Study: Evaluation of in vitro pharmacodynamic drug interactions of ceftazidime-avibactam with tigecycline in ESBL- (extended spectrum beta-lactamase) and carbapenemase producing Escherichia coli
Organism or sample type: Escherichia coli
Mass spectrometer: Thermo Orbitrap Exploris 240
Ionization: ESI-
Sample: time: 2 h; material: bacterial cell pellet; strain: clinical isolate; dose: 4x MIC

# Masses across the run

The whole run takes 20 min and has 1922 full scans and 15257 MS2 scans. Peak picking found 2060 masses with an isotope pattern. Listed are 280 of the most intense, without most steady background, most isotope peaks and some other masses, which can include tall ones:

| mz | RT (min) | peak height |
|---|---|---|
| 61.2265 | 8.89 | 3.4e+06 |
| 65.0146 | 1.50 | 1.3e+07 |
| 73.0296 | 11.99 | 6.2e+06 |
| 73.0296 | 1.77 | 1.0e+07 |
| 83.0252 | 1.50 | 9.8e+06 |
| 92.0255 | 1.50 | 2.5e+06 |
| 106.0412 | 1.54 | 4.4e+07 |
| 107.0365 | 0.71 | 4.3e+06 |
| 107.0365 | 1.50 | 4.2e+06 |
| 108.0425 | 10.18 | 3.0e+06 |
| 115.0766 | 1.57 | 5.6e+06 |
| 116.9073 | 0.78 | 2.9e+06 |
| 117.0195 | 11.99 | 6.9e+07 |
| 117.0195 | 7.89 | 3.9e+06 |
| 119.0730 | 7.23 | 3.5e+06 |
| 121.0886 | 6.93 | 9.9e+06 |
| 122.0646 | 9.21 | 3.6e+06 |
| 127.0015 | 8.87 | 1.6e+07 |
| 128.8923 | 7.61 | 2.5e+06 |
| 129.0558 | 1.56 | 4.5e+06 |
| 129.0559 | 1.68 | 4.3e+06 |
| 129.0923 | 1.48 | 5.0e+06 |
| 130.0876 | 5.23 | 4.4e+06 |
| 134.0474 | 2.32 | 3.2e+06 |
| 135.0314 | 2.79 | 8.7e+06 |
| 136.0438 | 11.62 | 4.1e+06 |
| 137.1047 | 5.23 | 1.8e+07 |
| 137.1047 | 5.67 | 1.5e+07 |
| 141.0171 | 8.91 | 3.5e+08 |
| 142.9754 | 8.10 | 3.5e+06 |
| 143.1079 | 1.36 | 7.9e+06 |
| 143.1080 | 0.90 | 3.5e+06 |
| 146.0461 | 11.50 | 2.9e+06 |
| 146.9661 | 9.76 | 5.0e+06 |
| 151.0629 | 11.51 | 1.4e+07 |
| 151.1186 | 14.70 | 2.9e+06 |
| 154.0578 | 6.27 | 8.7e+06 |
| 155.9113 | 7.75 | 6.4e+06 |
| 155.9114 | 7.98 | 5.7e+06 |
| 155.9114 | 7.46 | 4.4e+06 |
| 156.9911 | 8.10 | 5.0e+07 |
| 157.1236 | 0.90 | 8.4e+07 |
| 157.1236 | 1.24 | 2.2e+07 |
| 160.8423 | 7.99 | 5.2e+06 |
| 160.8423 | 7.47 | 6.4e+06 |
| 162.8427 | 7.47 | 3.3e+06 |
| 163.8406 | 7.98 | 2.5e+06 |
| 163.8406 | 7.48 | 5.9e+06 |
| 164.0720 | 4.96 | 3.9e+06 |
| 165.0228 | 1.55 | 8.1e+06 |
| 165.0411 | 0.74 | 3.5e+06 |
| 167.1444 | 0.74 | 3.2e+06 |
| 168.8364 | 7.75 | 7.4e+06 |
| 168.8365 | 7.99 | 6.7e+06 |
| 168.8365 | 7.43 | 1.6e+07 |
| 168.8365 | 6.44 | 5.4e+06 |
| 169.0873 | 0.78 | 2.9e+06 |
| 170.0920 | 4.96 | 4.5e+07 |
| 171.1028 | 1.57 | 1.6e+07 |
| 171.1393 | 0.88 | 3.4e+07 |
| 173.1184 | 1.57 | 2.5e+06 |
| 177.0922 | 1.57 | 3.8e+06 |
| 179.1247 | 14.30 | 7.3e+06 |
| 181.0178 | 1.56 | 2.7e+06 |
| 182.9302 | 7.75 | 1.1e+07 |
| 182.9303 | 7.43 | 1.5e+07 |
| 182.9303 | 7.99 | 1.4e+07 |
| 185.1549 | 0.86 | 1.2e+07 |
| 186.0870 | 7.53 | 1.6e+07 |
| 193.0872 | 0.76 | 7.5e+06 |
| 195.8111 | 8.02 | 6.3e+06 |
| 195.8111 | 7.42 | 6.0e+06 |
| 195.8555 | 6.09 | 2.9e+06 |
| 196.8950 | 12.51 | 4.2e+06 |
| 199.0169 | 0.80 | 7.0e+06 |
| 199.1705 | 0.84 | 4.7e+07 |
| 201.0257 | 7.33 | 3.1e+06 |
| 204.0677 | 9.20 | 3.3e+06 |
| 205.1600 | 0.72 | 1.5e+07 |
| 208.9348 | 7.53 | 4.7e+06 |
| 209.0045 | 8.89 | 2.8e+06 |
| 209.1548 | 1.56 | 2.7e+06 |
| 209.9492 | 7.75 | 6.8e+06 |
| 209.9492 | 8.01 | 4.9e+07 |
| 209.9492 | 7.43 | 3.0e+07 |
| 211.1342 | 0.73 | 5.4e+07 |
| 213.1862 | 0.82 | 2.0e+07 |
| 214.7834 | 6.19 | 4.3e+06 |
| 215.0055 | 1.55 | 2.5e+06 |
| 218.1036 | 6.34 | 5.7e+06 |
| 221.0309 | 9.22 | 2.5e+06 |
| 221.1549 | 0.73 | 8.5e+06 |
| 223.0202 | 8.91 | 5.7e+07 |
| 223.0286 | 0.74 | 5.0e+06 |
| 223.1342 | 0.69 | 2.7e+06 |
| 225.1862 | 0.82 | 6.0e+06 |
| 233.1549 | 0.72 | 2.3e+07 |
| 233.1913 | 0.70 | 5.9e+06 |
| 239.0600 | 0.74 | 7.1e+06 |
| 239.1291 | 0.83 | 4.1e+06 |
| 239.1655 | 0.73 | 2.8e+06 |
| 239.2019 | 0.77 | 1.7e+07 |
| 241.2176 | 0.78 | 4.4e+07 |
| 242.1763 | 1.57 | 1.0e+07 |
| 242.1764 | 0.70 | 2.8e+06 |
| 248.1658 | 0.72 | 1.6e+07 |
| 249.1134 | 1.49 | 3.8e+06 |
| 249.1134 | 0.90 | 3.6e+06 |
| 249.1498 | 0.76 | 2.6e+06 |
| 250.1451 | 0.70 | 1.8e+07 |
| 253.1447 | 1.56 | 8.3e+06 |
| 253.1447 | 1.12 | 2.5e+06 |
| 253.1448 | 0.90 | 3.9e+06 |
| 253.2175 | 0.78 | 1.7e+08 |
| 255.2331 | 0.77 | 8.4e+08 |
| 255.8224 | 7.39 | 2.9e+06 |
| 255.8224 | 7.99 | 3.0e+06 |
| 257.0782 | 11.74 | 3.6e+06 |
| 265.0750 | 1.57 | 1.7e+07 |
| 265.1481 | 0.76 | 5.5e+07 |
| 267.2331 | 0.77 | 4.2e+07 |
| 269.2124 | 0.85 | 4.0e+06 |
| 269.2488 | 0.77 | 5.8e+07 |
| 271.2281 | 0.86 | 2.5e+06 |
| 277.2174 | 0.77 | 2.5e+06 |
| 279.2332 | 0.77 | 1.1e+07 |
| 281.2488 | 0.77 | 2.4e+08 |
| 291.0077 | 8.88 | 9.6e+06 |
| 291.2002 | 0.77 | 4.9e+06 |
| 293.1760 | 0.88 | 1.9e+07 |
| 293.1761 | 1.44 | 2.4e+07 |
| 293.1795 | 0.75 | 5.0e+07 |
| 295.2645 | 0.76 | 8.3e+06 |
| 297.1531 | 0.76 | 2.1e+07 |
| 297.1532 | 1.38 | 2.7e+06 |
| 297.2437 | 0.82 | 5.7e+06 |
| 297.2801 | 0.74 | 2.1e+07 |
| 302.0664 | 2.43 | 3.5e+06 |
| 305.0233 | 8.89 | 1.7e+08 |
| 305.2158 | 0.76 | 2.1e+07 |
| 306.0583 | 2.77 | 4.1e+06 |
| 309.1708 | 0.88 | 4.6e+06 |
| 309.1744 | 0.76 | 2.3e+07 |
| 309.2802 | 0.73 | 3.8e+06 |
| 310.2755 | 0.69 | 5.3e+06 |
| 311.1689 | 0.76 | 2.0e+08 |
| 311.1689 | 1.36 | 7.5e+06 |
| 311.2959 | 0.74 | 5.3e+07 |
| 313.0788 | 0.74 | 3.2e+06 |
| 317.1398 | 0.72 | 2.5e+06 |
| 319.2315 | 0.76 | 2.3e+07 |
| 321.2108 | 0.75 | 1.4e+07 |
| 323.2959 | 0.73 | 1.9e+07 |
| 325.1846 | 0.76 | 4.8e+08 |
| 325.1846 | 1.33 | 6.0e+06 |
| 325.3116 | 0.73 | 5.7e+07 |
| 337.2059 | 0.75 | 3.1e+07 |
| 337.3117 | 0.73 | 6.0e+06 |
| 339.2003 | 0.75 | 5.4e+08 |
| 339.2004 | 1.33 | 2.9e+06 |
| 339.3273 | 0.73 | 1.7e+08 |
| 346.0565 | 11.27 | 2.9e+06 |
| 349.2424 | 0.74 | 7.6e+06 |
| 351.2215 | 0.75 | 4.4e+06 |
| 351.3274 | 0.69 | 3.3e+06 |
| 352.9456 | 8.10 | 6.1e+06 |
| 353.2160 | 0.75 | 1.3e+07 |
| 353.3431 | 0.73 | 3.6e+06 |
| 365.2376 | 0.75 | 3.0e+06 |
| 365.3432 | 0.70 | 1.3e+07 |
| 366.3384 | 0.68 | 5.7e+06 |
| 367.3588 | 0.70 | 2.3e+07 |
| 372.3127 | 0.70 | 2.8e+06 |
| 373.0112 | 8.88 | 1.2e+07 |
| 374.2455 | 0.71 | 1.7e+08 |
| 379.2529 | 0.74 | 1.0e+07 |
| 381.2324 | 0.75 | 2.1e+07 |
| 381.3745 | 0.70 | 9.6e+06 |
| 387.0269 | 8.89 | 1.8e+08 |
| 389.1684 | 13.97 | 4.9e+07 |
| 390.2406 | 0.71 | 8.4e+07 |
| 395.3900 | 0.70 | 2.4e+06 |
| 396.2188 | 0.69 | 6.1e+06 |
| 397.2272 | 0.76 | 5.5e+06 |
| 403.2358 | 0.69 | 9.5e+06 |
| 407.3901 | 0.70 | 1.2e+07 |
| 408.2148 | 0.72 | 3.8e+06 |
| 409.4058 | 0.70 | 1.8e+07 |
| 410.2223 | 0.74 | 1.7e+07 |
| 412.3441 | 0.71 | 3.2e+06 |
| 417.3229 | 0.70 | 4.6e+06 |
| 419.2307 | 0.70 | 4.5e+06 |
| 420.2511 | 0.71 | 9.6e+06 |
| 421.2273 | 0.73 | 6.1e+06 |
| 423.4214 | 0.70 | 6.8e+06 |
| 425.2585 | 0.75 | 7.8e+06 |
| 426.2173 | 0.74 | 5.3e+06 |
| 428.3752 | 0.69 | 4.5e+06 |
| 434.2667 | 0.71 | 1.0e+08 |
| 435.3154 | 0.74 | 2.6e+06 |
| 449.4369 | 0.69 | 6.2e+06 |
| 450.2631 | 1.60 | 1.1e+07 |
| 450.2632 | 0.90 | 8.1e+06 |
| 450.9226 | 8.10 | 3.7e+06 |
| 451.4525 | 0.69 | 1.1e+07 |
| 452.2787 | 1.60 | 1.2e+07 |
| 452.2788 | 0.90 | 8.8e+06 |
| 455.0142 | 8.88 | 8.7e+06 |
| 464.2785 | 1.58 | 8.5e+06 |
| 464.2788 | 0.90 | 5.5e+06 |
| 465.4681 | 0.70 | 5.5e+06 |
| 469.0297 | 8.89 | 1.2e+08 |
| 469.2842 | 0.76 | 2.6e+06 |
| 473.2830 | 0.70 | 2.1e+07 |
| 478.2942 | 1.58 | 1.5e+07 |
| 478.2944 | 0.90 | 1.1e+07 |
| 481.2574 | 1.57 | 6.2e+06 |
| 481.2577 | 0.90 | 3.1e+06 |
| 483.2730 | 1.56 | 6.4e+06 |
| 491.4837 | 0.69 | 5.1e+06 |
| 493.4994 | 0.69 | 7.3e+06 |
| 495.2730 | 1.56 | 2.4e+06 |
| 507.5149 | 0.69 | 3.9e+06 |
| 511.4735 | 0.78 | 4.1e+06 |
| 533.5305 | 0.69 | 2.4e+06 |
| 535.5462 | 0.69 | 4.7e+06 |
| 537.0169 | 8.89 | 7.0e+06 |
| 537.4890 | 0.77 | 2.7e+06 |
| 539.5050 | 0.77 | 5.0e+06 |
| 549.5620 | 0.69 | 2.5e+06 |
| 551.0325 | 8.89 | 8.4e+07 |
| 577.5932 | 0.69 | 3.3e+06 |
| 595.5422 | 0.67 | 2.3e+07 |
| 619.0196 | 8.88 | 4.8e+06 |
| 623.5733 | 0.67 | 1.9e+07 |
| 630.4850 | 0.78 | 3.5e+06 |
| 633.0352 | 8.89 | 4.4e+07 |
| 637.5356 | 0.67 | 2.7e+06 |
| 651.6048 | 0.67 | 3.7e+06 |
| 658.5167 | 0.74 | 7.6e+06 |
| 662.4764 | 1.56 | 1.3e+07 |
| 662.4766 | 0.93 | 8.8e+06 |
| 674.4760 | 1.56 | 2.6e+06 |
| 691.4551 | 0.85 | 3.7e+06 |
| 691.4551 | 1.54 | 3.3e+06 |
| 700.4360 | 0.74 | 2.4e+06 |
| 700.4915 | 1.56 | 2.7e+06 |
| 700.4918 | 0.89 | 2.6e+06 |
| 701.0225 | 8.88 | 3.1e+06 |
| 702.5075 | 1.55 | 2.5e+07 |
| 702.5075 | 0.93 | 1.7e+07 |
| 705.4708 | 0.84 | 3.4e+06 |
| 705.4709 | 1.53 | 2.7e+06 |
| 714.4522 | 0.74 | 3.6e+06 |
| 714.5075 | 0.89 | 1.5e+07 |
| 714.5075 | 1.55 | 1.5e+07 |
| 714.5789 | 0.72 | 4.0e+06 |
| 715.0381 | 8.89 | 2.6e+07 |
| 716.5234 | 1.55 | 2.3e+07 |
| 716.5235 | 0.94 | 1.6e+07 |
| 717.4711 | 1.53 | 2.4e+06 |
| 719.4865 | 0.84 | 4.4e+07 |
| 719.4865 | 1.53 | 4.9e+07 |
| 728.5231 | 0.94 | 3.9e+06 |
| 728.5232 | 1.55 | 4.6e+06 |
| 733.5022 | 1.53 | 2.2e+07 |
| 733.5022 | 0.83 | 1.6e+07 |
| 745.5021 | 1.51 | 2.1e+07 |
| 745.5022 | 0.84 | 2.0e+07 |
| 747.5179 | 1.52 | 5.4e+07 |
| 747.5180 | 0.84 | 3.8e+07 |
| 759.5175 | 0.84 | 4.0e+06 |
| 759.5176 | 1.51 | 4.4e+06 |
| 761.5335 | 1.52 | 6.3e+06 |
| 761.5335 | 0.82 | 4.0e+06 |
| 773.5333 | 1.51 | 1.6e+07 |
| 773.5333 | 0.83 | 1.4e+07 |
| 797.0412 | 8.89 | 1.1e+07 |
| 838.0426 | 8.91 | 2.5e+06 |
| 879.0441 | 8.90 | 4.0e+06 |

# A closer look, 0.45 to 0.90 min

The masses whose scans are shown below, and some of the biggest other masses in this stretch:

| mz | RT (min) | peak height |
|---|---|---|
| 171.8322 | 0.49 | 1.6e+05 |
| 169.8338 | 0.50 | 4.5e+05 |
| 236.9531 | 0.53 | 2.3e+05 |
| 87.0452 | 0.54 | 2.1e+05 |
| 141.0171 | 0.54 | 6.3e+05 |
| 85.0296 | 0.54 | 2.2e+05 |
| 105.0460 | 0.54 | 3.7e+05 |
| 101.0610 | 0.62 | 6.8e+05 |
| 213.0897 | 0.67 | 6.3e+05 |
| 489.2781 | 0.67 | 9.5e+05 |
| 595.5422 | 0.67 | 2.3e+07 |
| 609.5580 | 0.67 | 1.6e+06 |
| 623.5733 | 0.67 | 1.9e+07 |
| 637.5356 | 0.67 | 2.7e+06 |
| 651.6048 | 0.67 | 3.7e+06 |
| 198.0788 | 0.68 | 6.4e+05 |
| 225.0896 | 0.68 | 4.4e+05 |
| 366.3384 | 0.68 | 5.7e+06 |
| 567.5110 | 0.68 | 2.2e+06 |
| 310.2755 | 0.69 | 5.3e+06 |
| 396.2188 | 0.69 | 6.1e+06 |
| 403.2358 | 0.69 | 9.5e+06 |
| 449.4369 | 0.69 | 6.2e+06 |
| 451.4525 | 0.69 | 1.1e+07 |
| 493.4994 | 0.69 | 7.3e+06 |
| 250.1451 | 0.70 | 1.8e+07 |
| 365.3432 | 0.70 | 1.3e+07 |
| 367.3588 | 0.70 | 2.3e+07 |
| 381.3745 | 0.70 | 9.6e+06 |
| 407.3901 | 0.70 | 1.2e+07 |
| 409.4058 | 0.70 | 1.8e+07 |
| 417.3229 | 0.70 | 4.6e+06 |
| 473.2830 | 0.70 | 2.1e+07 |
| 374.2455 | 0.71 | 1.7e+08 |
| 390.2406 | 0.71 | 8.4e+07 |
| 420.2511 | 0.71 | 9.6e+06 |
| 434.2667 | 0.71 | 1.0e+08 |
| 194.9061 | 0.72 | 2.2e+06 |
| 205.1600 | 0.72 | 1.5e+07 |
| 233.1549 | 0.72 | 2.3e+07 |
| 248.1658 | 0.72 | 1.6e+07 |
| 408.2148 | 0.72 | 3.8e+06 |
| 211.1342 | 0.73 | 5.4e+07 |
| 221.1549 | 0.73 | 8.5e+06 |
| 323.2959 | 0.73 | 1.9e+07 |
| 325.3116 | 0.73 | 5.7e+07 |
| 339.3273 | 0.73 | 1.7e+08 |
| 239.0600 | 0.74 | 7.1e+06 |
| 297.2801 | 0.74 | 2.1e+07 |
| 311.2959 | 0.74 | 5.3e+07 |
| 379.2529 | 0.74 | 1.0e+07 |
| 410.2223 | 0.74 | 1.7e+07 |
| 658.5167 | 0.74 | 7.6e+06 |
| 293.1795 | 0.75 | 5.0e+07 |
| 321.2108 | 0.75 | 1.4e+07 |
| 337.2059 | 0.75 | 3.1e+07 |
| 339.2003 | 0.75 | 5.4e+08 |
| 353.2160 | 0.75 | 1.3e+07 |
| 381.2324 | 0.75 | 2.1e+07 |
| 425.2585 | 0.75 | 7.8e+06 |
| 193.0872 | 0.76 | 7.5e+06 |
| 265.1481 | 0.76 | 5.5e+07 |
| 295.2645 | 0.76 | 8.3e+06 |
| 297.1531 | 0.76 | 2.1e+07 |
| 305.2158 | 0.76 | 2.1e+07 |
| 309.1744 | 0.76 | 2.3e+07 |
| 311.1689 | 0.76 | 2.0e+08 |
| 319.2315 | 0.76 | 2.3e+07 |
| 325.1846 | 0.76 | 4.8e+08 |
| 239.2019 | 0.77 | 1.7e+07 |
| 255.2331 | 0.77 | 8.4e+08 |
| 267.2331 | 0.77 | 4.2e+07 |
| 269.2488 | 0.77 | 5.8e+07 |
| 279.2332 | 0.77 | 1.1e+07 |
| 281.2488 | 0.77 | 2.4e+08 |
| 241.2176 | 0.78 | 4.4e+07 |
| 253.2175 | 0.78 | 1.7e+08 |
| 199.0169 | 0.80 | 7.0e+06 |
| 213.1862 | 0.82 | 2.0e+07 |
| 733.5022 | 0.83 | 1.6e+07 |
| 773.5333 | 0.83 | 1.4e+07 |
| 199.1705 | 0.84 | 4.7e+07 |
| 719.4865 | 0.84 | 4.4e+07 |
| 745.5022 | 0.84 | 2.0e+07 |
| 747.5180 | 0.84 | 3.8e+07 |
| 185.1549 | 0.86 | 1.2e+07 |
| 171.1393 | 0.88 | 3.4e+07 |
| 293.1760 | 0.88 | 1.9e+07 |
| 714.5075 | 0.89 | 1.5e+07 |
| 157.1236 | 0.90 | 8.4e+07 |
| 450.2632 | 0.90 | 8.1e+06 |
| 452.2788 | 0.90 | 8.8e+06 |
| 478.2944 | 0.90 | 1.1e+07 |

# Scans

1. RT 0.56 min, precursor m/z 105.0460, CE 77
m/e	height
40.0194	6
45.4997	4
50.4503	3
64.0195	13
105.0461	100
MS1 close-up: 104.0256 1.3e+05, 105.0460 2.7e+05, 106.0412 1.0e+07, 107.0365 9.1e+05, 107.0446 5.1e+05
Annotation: The ion is C6H5N2-. Estimated probability 0.98.
Peak formulas, by exact mass: 105.0461 = C6H5N2- precursor | 64.0195 = C4H2N- (C2H3N lost) | 40.0194 = C2H2N- (C4H3N lost)

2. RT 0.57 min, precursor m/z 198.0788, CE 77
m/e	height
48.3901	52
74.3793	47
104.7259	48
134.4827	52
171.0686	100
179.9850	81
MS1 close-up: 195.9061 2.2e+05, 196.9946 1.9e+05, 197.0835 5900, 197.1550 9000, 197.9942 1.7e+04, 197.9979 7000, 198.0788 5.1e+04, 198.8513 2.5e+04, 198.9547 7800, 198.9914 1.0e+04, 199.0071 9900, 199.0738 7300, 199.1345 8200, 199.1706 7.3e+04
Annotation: The ion is C10H8N5-. A better scan would help confirm this. Much of the strong signal is not assigned to this ion.

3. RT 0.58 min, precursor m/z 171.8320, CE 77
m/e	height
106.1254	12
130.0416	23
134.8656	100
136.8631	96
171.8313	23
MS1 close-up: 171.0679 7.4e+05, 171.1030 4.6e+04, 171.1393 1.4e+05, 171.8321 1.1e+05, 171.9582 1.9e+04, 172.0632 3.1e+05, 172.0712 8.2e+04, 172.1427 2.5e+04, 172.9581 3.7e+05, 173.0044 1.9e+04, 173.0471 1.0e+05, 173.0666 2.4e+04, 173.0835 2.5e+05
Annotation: Reads as inorganic or metal-containing ion. A better scan would help confirm this. Estimated probability 0.78. The spectrum may be mixed.

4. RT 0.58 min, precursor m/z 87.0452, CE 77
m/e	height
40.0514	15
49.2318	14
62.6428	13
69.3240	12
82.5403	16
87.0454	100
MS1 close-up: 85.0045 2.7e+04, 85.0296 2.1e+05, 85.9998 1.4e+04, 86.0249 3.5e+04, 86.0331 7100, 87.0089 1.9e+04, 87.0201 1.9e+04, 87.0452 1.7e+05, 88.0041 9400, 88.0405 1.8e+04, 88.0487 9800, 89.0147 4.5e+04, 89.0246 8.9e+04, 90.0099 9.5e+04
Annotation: Ion formula probably C4H7O2-. A better scan would help confirm this.

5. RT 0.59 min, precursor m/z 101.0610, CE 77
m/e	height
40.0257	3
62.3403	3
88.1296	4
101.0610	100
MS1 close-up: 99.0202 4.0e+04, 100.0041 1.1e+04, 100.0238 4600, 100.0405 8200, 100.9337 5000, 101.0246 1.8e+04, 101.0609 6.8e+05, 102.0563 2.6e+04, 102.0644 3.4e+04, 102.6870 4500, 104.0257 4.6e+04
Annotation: The ion is C5H9O2-. A better scan would help confirm this.

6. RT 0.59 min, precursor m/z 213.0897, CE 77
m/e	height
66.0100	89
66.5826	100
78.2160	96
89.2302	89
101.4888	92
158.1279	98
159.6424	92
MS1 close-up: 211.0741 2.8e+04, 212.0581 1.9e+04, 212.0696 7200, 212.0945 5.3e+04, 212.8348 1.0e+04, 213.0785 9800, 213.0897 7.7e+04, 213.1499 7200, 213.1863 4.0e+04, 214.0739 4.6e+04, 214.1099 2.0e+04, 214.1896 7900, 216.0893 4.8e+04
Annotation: Ion formula probably C10H9N6-. A better scan would help confirm this. Much of the strong signal is not assigned to this ion.

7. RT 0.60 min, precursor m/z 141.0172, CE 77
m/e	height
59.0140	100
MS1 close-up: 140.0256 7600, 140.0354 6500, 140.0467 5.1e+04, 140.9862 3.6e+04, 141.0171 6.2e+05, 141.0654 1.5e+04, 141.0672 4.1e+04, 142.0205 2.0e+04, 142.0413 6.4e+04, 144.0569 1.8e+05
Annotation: Ion formula probably C4H6NaO4-. This ion alone may not settle the call. Estimated probability 0.84.
Peak formulas, by exact mass: 59.0140 = C2H3O2- (C2H3NaO2 lost)

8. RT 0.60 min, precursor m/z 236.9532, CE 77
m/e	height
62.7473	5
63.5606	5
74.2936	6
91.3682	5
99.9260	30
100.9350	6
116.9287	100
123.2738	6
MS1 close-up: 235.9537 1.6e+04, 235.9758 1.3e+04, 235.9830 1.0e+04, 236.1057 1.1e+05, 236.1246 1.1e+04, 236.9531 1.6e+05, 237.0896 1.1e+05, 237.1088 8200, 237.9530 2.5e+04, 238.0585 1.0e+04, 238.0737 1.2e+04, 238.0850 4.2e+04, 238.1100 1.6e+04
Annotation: Reads as inorganic or metal-containing ion. A better scan would help confirm this. Estimated probability 0.78.

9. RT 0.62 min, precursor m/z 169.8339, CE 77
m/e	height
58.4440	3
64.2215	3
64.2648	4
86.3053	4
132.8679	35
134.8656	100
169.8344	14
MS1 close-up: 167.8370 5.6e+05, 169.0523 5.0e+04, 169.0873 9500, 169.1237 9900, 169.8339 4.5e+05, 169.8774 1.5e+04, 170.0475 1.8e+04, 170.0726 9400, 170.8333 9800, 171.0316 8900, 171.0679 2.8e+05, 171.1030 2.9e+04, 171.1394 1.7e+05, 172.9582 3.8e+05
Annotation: Reads as inorganic or metal-containing ion. A better scan would help confirm this. Estimated probability 0.78.

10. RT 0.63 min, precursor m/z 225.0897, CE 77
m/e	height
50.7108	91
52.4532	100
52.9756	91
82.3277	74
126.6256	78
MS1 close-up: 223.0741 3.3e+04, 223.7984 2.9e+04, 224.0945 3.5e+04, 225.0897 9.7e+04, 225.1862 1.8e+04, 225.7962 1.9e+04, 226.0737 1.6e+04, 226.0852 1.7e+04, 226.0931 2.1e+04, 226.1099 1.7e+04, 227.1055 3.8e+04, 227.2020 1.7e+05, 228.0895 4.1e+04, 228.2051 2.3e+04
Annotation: The ion is C11H9N6-. A better scan would help confirm this. Much of the strong signal is not assigned to this ion.

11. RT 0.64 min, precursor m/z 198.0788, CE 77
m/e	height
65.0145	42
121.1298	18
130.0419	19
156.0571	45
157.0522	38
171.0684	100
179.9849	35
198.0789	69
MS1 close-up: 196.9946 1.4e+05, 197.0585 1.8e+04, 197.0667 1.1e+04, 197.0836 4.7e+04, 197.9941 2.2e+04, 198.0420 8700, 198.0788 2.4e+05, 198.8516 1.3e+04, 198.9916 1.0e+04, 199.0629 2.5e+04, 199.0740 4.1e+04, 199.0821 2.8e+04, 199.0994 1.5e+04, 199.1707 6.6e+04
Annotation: Ion C10H8N5-, likely [M-H]- of C10H9N5; structure open. Estimated probability 0.98.
Peak formulas, by exact mass: 198.0789 = C10H8N5- precursor | 171.0684 = C9H7N4- (HCN lost) | 157.0522 = C8H5N4- (C2H3N lost) | 156.0571 = C9H6N3- (CH2N2 lost) | 130.0419 = C7H4N3- (C3H4N2 lost) | 65.0145 = C3HN2-

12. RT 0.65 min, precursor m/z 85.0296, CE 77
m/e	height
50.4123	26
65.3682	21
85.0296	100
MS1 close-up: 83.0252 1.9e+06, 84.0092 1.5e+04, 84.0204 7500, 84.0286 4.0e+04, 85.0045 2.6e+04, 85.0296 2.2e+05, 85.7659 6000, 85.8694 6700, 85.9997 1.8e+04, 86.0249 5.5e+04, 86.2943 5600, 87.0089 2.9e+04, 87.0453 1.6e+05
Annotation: The ion is C4H5O2-. A better scan would help confirm this.

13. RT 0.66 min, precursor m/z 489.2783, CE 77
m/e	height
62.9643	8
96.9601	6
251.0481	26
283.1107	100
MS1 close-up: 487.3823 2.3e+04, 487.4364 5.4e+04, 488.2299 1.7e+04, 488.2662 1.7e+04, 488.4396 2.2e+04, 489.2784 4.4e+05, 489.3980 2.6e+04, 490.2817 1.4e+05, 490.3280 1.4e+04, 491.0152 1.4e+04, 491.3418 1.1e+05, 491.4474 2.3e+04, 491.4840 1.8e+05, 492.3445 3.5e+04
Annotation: Ion C28H42O5P-, likely [M-H]- of C28H43O5P; structure open. Estimated probability 0.85.
Peak formulas, by exact mass: 283.1107 = C14H20O4P- | 251.0481 = C12H12O4P-

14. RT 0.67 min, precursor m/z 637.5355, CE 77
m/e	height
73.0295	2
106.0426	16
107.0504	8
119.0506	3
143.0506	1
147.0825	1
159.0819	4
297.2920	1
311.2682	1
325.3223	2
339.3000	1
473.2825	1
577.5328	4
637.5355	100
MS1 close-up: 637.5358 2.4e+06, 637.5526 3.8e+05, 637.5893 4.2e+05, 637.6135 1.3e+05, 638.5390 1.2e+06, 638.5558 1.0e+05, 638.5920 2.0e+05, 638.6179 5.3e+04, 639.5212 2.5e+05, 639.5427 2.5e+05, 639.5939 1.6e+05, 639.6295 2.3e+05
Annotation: [M-H]- of C46H70O, probably 2-octaprenylphenol, CC(C)=CCCC(C)=CCCC(C)=CCCC(C)=CCCC(C)=CCCC(C)=CCCC(C)=CCCC(C)=CCc1ccccc1O. Estimated probability 0.70.
Structure candidates for C46H70O [M-H]-, most likely first: 2-octaprenylphenol, CC(C)=CCCC(C)=CCCC(C)=CCCC(C)=CCCC(C)=CCCC(C)=CCCC(C)=CCCC(C)=CCc1ccccc1O, p=0.70 | not listed, p=0.30
Peak formulas, by exact mass: 637.5355 = C46H69O- precursor | 159.0819 = C11H11O- (*CC(C)=CCc1ccccc1O) | 147.0825 = C10H11O- (*C(C)=CCc1ccccc1O) | 143.0506 = C10H7O- | 119.0506 = C8H7O- | 107.0504 = C7H7O- (*Cc1ccccc1O) | 106.0426 = C7H6O-•

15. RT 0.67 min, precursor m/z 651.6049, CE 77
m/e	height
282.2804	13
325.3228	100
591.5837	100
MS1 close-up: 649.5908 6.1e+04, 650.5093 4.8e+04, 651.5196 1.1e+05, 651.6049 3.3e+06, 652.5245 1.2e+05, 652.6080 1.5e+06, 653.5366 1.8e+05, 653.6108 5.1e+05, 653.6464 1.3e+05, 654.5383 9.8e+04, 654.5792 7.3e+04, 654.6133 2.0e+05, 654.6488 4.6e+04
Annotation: The ion is C40H79N2O4-. Estimated probability 1.00.
Peak formulas, by exact mass: 591.5837 = C38H75N2O2- (C2H4O2 lost) | 325.3228 = C20H41N2O- | 282.2804 = C18H36NO-

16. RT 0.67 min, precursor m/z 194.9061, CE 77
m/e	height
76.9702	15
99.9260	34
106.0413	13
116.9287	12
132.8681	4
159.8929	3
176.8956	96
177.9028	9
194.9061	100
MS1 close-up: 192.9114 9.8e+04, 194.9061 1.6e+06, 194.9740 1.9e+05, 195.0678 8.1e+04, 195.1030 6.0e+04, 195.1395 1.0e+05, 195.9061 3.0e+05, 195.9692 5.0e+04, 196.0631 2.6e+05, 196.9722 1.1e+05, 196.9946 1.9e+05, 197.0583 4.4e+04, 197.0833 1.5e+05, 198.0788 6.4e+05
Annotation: Reads as inorganic or metal-containing ion. Estimated probability 0.80.

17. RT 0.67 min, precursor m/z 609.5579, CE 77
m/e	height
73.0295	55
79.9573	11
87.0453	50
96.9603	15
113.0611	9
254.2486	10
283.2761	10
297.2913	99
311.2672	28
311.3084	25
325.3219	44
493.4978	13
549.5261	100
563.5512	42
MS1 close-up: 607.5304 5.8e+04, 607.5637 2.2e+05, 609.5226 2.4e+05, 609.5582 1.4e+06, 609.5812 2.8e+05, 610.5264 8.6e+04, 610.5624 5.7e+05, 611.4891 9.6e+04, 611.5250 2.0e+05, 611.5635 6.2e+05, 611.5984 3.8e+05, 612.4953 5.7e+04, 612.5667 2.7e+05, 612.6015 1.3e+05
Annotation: The ion is C37H73N2O4-. Estimated probability 0.95.
Peak formulas, by exact mass: 563.5512 = C36H71N2O2- (CH2O2 lost) | 549.5261 = C36H69O3- (CH4N2O lost) | 493.4978 = C33H65O2- | 325.3219 = C20H41N2O- | 297.2913 = C18H37N2O- | 283.2761 = C17H35N2O- | 254.2486 = C16H32NO- | 113.0611 = C6H9O2- | 87.0453 = C4H7O2- | 73.0295 = C3H5O2-

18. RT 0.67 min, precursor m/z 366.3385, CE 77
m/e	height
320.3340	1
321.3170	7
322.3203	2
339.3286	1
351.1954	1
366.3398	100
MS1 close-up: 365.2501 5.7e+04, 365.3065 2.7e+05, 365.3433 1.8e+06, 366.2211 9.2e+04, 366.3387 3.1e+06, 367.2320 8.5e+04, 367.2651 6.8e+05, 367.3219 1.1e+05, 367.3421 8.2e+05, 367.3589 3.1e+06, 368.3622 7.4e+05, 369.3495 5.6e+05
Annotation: The ion is C23H44NO2-. A better scan would help confirm this. Estimated probability 0.92.
Peak formulas, by exact mass: 366.3398 = C23H44NO2- precursor | 339.3286 = C22H43O2- (HCN lost) | 321.3170 = C22H41O- (CH3NO lost)

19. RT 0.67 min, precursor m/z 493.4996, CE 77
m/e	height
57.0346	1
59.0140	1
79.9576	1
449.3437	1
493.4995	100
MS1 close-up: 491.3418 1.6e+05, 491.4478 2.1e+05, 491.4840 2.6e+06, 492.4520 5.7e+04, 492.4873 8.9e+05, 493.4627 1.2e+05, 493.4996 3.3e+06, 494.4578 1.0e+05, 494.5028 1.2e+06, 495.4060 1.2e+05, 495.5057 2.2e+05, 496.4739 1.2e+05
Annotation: Ion formula probably C33H65O2-. A better scan would help confirm this.

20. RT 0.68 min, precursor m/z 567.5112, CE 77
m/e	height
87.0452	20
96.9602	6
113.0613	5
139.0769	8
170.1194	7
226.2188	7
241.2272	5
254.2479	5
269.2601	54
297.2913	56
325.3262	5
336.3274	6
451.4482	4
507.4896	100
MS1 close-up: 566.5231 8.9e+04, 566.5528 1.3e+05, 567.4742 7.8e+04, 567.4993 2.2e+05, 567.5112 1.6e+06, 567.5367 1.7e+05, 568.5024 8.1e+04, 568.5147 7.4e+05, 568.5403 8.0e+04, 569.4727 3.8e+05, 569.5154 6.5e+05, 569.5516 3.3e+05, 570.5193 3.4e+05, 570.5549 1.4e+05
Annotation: Ion C34H67N2O4-, likely [M+CH3COO]- of C32H64N2O2; structure open. Estimated probability 0.88.
Structure candidates for C32H64N2O2 [M+CH3COO]-, most likely first: N-[2-(tetradecanoylamino)ethyl]hexadecanamide, CCCCCCCCCCCCCCCC(=O)NCCNC(=O)CCCCCCCCCCCCC, p=0.48 | N-[4-(tetradecanoylamino)butyl]tetradecanamide, CCCCCCCCCCCCCC(=O)NCCCCNC(=O)CCCCCCCCCCCCC, p=0.03 | not listed, p=0.49
Peak formulas, by exact mass: 507.4896 = C32H63N2O2- (C2H4O2 lost) | 336.3274 = C22H42NO- | 297.2913 = C18H37N2O- | 269.2601 = C16H33N2O- | 226.2188 = C14H28NO- | 170.1194 = C9H16NO2- | 139.0769 = C8H11O2- | 113.0613 = C6H9O2- | 87.0452 = C4H7O2-

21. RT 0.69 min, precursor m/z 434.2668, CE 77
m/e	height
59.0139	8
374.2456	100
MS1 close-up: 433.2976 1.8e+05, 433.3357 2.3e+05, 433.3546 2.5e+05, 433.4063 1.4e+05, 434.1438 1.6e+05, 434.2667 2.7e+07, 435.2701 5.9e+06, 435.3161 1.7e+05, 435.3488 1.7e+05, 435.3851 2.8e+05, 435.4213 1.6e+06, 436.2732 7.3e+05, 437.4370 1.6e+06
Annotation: Ion C23H36N3O5-, likely [M+CH3COO]- of C21H33N3O3; structure open. Estimated probability 0.78. Likely class: Benzene and substituted derivatives.
Structure candidates for C21H33N3O3 [M+CH3COO]-, most likely first: CC(C)(C)C(=O)Nc1cc(NC(=O)C(C)(C)C)cc(NC(=O)C(C)(C)C)c1, p=0.49 | N-[3,5-bis(3-methylbutanoylamino)phenyl]-3-methylbutanamide, CC(C)CC(=O)Nc1cc(NC(=O)CC(C)C)cc(NC(=O)CC(C)C)c1, p=0.04 | not listed, p=0.47
Peak formulas, by exact mass: 374.2456 = C21H32N3O3- (C2H4O2 lost) | 59.0139 = C2H3O2-

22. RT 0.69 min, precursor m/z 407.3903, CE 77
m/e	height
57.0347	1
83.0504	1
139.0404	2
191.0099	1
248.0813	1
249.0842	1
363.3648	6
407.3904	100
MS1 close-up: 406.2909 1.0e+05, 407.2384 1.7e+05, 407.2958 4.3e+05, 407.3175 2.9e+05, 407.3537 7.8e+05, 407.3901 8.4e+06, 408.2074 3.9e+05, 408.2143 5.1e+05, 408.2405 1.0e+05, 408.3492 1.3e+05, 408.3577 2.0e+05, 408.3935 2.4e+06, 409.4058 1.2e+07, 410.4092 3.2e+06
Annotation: The ion is C27H51O2-. A better scan would help confirm this. Estimated probability 0.95.
Peak formulas, by exact mass: 407.3904 = C27H51O2- precursor | 363.3648 = C25H47O- (C2H4O lost) | 83.0504 = C5H7O- | 57.0347 = C3H5O-

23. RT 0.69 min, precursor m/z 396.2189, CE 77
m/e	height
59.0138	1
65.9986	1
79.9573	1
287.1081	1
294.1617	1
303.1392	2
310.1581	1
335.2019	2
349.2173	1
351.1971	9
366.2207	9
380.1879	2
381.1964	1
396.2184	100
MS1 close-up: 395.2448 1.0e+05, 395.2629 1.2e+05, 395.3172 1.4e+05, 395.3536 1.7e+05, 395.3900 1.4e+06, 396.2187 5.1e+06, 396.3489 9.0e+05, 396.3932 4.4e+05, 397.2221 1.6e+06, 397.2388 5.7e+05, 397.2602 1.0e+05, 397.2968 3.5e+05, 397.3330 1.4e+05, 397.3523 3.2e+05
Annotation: Best formula C24H31NO4 as [M-H]-; not identified further.
Peak formulas, by exact mass: 396.2184 = C24H30NO4- precursor | 381.1964 = C23H27NO4-• | 380.1879 = C23H26NO4- (CH4 lost) | 351.1971 = C23H27O3- (CH3NO lost) | 335.2019 = C23H27O2- (CH3NO2 lost) | 303.1392 = C21H19O2- | 65.9986 = C3NO- | 59.0138 = C2H3O2-

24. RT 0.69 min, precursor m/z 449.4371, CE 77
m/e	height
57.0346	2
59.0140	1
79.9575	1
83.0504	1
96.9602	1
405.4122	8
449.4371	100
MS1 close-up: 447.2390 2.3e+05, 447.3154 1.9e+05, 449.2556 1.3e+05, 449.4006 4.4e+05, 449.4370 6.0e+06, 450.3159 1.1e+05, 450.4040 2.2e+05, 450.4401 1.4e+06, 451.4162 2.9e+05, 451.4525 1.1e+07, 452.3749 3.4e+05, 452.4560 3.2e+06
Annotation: Ion C30H57O2-, likely [M-H]- of C30H58O2; structure open. Estimated probability 0.95.
Peak formulas, by exact mass: 449.4371 = C30H57O2- precursor | 405.4122 = C28H53O- (C2H4O lost) | 83.0504 = C5H7O- | 59.0140 = C2H3O2- | 57.0346 = C3H5O-

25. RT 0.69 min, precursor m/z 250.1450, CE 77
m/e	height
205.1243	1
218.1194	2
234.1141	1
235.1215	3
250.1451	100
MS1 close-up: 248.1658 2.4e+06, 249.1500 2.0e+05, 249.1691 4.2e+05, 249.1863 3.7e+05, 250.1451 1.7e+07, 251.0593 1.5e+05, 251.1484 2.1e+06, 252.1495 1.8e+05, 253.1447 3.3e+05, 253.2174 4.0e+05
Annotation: The ion is C14H20NO3-. Estimated probability 1.00.
Peak formulas, by exact mass: 250.1451 = C14H20NO3- precursor | 235.1215 = C13H17NO3-• | 234.1141 = C13H16NO3- (CH4 lost) | 218.1194 = C13H16NO2- (CH4O lost) | 205.1243 = C13H17O2- (CH3NO lost)

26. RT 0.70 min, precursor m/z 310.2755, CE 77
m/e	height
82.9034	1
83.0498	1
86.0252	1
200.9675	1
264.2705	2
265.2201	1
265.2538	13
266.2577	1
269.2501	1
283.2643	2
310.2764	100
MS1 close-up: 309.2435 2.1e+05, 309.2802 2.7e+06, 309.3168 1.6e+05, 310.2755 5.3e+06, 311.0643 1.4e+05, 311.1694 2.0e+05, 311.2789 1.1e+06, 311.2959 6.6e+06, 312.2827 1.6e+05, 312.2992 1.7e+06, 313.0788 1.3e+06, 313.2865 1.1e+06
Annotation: The ion is C19H36NO2-. Estimated probability 1.00.
Peak formulas, by exact mass: 310.2764 = C19H36NO2- precursor | 283.2643 = C18H35O2- (HCN lost) | 265.2538 = C18H33O- (CH3NO lost) | 264.2705 = C18H34N- (CH2O2 lost) | 86.0252 = C3H4NO2- | 83.0498 = C5H7O-

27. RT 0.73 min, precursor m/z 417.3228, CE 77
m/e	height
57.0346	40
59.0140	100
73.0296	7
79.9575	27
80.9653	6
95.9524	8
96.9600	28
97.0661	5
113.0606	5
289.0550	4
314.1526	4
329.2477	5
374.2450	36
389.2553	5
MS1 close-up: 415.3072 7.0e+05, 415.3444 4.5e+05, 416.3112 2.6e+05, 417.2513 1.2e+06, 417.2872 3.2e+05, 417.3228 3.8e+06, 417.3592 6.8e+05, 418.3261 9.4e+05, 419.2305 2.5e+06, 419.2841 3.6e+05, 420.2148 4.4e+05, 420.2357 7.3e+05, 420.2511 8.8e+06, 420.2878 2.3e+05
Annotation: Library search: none. No formula scored well.

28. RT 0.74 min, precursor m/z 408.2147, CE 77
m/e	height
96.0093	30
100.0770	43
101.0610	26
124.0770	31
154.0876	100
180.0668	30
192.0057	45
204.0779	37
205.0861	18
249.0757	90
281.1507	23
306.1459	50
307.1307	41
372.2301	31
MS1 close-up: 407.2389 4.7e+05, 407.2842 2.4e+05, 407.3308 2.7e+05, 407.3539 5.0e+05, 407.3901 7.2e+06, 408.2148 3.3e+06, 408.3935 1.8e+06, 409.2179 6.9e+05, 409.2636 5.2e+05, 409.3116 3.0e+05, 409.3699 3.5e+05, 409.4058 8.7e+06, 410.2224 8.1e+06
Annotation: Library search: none. Formula candidates: C20H30N3O6- 0.64. The first would be C20H31N3O6 as [M-H]-. Assuming C20H30N3O6-: assigned ions: 307.1307 C15H19N2O5-, 306.1459 C15H20N3O4-, 281.1507 C14H21N2O4-, 204.0779 C10H10N3O2-, 180.0668 C9H10NO3-, 154.0876 C8H12NO2-, 124.0770 C7H10NO-, 101.0610 C5H9O2-, 100.0770 C5H10NO-, 96.0093 C4H2NO2-.

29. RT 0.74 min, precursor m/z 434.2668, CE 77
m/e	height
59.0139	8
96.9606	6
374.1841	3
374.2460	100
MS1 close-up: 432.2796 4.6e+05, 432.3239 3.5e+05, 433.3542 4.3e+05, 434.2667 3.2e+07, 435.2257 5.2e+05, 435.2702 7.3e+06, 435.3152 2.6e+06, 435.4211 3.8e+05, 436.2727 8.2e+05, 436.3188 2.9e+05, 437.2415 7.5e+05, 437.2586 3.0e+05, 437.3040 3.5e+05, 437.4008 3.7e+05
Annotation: Ion C23H36N3O5-, likely [M+CH3COO]- of C21H33N3O3; structure open. Estimated probability 0.78.
Structure candidates for C21H33N3O3 [M+CH3COO]-, most likely first: CC(C)(C)C(=O)Nc1cc(NC(=O)C(C)(C)C)cc(NC(=O)C(C)(C)C)c1, p=0.49 | N-[3,5-bis(3-methylbutanoylamino)phenyl]-3-methylbutanamide, CC(C)CC(=O)Nc1cc(NC(=O)CC(C)C)cc(NC(=O)CC(C)C)c1, p=0.04 | not listed, p=0.47
Peak formulas, by exact mass: 374.2460 = C21H32N3O3- (C2H4O2 lost) | 59.0139 = C2H3O2-

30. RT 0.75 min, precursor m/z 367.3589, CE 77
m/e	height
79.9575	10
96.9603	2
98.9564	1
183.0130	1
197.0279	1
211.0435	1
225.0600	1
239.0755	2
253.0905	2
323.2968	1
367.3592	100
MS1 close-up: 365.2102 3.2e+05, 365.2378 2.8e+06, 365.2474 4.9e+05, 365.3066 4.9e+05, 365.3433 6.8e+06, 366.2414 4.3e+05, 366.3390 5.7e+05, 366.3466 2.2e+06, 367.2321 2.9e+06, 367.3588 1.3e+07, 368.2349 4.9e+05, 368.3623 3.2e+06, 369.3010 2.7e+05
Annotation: Ion formula probably C24H47O2-.

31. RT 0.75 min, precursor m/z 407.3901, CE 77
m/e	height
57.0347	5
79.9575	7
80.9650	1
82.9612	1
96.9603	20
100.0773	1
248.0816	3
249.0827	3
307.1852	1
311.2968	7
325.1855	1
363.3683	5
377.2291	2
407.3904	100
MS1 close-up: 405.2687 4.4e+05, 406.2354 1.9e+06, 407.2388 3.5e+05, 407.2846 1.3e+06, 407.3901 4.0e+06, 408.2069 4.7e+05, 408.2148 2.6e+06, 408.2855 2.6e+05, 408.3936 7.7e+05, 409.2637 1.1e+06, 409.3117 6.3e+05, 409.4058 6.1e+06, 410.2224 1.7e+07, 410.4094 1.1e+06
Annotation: Ion formula probably C27H51O2-.

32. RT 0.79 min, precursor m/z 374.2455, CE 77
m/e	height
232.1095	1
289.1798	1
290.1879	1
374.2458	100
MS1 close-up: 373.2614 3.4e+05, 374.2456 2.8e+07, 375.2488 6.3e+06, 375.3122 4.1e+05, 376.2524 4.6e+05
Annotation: Comes out with scan 21, and the two masses fit one molecule, C21H33N3O3, as [M+CH3COO]- there and [M-H]- here. So this ion is probably C21H32N3O3-.
Structure candidates for C21H33N3O3 [M-H]-, most likely first: CC(C)(C)C(=O)Nc1cc(NC(=O)C(C)(C)C)cc(NC(=O)C(C)(C)C)c1, p=0.46 | CC(C)(C)C(=O)Nc1ccc(NC(=O)C(C)(C)C)c(NC(=O)C(C)(C)C)c1, p=0.07 | N-[3,5-bis(2-methylbutanoylamino)phenyl]-2-methylbutanamide, CCC(C)C(=O)Nc1cc(NC(=O)C(C)CC)cc(NC(=O)C(C)CC)c1, p=0.05 | not listed, p=0.42
Peak formulas, by exact mass: 374.2458 = C21H32N3O3- precursor | 290.1879 = C16H24N3O2- (C5H8O lost) | 289.1798 = C16H23N3O2-• | 232.1095 = C12H14N3O2-

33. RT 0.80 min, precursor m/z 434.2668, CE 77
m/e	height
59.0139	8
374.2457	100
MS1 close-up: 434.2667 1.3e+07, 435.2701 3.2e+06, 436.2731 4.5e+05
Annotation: Ion formula probably C23H36N3O5-. Estimated probability 0.66.
Peak formulas, by exact mass: 374.2457 = C21H32N3O3- (C2H4O2 lost) | 59.0139 = C2H3O2-

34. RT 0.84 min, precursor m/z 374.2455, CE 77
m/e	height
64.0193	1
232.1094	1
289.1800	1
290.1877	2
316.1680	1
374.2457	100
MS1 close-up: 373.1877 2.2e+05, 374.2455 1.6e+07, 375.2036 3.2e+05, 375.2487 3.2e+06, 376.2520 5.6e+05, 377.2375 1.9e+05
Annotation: Comes out with scan 21, and together they fit one molecule, C21H33N3O3, as [M+CH3COO]- there and [M-H]- here. So this ion is probably C21H32N3O3-.
Peak formulas, by exact mass: 374.2457 = C21H32N3O3- precursor | 316.1680 = C17H22N3O3- (C4H10 lost) | 290.1877 = C16H24N3O2- (C5H8O lost) | 289.1800 = C16H23N3O2-• | 232.1094 = C12H14N3O2- | 64.0193 = C4H2N-

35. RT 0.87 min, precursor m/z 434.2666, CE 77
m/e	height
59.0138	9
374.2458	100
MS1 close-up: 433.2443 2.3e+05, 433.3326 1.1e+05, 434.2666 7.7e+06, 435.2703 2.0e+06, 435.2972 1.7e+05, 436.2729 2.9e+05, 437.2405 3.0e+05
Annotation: Ion formula probably C23H36N3O5-. Estimated probability 0.82.
Peak formulas, by exact mass: 374.2458 = C21H32N3O3- (C2H4O2 lost) | 59.0138 = C2H3O2-

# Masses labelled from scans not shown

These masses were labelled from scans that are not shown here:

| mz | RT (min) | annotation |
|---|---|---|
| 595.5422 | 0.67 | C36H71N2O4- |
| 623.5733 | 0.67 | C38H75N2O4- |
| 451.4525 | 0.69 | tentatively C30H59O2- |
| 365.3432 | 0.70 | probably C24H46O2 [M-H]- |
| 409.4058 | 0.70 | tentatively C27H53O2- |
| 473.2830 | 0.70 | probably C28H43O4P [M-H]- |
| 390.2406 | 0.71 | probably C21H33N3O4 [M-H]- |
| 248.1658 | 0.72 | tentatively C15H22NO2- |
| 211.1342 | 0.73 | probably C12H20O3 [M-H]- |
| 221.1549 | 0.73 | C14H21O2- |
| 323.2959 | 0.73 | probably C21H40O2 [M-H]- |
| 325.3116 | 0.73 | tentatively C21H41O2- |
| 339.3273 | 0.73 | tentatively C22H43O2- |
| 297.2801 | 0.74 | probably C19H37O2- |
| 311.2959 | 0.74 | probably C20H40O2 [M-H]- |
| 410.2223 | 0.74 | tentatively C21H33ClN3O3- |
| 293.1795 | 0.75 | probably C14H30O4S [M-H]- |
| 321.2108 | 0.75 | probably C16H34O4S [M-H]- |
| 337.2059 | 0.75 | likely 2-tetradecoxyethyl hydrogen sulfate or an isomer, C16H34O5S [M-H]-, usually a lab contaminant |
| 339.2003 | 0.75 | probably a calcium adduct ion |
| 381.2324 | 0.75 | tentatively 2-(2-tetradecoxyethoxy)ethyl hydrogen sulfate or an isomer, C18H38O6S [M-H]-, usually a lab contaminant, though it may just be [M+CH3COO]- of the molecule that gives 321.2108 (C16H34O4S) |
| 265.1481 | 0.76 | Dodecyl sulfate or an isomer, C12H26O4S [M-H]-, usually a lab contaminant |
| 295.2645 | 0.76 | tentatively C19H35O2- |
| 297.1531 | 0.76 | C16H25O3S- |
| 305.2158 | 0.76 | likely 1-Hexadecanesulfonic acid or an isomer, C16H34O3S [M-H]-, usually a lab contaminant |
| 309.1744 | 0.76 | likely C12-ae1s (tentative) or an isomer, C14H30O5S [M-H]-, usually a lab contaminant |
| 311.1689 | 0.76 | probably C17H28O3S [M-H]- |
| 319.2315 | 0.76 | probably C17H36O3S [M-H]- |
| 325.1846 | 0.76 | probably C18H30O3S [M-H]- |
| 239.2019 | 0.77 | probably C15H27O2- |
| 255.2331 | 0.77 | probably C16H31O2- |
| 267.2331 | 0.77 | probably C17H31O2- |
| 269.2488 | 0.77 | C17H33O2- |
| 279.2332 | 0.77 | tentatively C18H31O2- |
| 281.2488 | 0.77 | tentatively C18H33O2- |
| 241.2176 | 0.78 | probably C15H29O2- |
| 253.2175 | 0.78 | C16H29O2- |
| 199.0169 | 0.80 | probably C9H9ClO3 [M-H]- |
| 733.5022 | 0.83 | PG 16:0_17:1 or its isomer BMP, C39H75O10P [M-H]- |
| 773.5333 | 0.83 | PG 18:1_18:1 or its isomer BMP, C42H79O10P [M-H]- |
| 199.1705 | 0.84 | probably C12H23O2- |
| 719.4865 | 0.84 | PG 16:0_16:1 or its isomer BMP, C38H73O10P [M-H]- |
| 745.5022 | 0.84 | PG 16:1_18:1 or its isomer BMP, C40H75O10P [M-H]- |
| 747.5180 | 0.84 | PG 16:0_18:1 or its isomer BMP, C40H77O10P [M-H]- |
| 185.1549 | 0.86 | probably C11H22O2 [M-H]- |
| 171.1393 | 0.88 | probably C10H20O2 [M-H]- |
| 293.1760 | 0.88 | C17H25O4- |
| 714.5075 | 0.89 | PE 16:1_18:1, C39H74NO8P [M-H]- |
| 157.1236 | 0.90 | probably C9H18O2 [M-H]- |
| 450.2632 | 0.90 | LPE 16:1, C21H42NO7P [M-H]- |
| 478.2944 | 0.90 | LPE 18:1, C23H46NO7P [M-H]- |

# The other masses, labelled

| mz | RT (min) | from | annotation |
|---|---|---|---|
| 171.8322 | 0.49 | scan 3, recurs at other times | probably an inorganic or metal-containing ion (perhaps background, or a peak's tail) |
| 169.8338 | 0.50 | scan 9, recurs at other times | probably an inorganic or metal-containing ion (perhaps background, or a peak's tail) |
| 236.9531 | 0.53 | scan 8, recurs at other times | probably an inorganic or metal-containing ion (perhaps background, or a peak's tail) |
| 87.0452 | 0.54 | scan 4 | tentatively C4H7O2- |
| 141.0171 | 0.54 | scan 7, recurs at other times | tentatively C4H6NaO4- (perhaps background, or a peak's tail) |
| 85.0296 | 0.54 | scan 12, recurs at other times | probably C4H5O2- (perhaps background, or a peak's tail) |
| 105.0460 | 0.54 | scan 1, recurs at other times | C6H5N2- (perhaps background, or a peak's tail) |
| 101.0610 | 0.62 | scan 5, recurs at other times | probably C5H9O2- (perhaps background, or a peak's tail) |
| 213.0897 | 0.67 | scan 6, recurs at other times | tentatively C10H9N6- (the spectrum may be mixed) (perhaps background, or a peak's tail) |
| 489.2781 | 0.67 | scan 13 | probably C28H43O5P [M-H]- |
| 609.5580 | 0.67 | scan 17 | C37H73N2O4- |
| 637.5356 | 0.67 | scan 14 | likely 2-octaprenylphenol, C46H70O [M-H]- |
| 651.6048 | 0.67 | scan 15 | C40H79N2O4- |
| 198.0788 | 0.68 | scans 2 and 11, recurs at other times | probably C10H9N5 [M-H]- (perhaps background, or a peak's tail) |
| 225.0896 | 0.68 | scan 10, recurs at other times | probably C11H9N6- (the spectrum may be mixed) (perhaps background, or a peak's tail) |
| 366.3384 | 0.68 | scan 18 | probably C23H44NO2- |
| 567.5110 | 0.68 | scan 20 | probably C32H64N2O2 [M+CH3COO]- |
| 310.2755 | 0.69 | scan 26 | C19H36NO2- |
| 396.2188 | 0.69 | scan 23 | probably C24H31NO4 [M-H]- |
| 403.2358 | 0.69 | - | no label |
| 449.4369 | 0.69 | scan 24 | probably C30H58O2 [M-H]- |
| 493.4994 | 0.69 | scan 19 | tentatively C33H65O2- |
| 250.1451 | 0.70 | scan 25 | C14H20NO3- |
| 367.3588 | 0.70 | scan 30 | tentatively C24H47O2- |
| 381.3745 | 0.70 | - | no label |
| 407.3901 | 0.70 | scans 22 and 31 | probably C27H51O2- |
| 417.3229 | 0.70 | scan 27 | no label |
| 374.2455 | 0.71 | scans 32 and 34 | probably C21H33N3O3 [M-H]- |
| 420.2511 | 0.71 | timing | probably [M+HCOO]- of the molecule that gives 374.2455 (C21H33N3O3) |
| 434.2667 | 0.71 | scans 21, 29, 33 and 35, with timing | probably [M+CH3COO]- of the molecule that gives 374.2455 (C21H33N3O3) |
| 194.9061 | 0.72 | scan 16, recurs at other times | probably an inorganic or metal-containing ion (perhaps background, or a peak's tail) |
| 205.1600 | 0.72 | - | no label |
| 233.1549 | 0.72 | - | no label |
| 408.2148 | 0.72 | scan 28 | no label |
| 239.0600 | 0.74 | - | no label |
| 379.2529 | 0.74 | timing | probably [M+CH3COO]- of the molecule that gives 319.2315 (C17H36O3S) |
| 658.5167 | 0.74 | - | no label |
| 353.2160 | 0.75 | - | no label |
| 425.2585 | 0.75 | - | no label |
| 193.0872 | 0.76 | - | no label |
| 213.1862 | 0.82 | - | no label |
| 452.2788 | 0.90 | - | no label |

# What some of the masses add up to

- At 0.71 min, 3 masses probably come from one molecule, C21H33N3O3: 374.2455 [M-H]-, 420.2511 [M+HCOO]- and 434.2667 [M+CH3COO]-.
- At 0.76 min, 2 masses probably come from one molecule, C17H36O3S: 319.2315 [M-H]- and 379.2529 [M+CH3COO]-.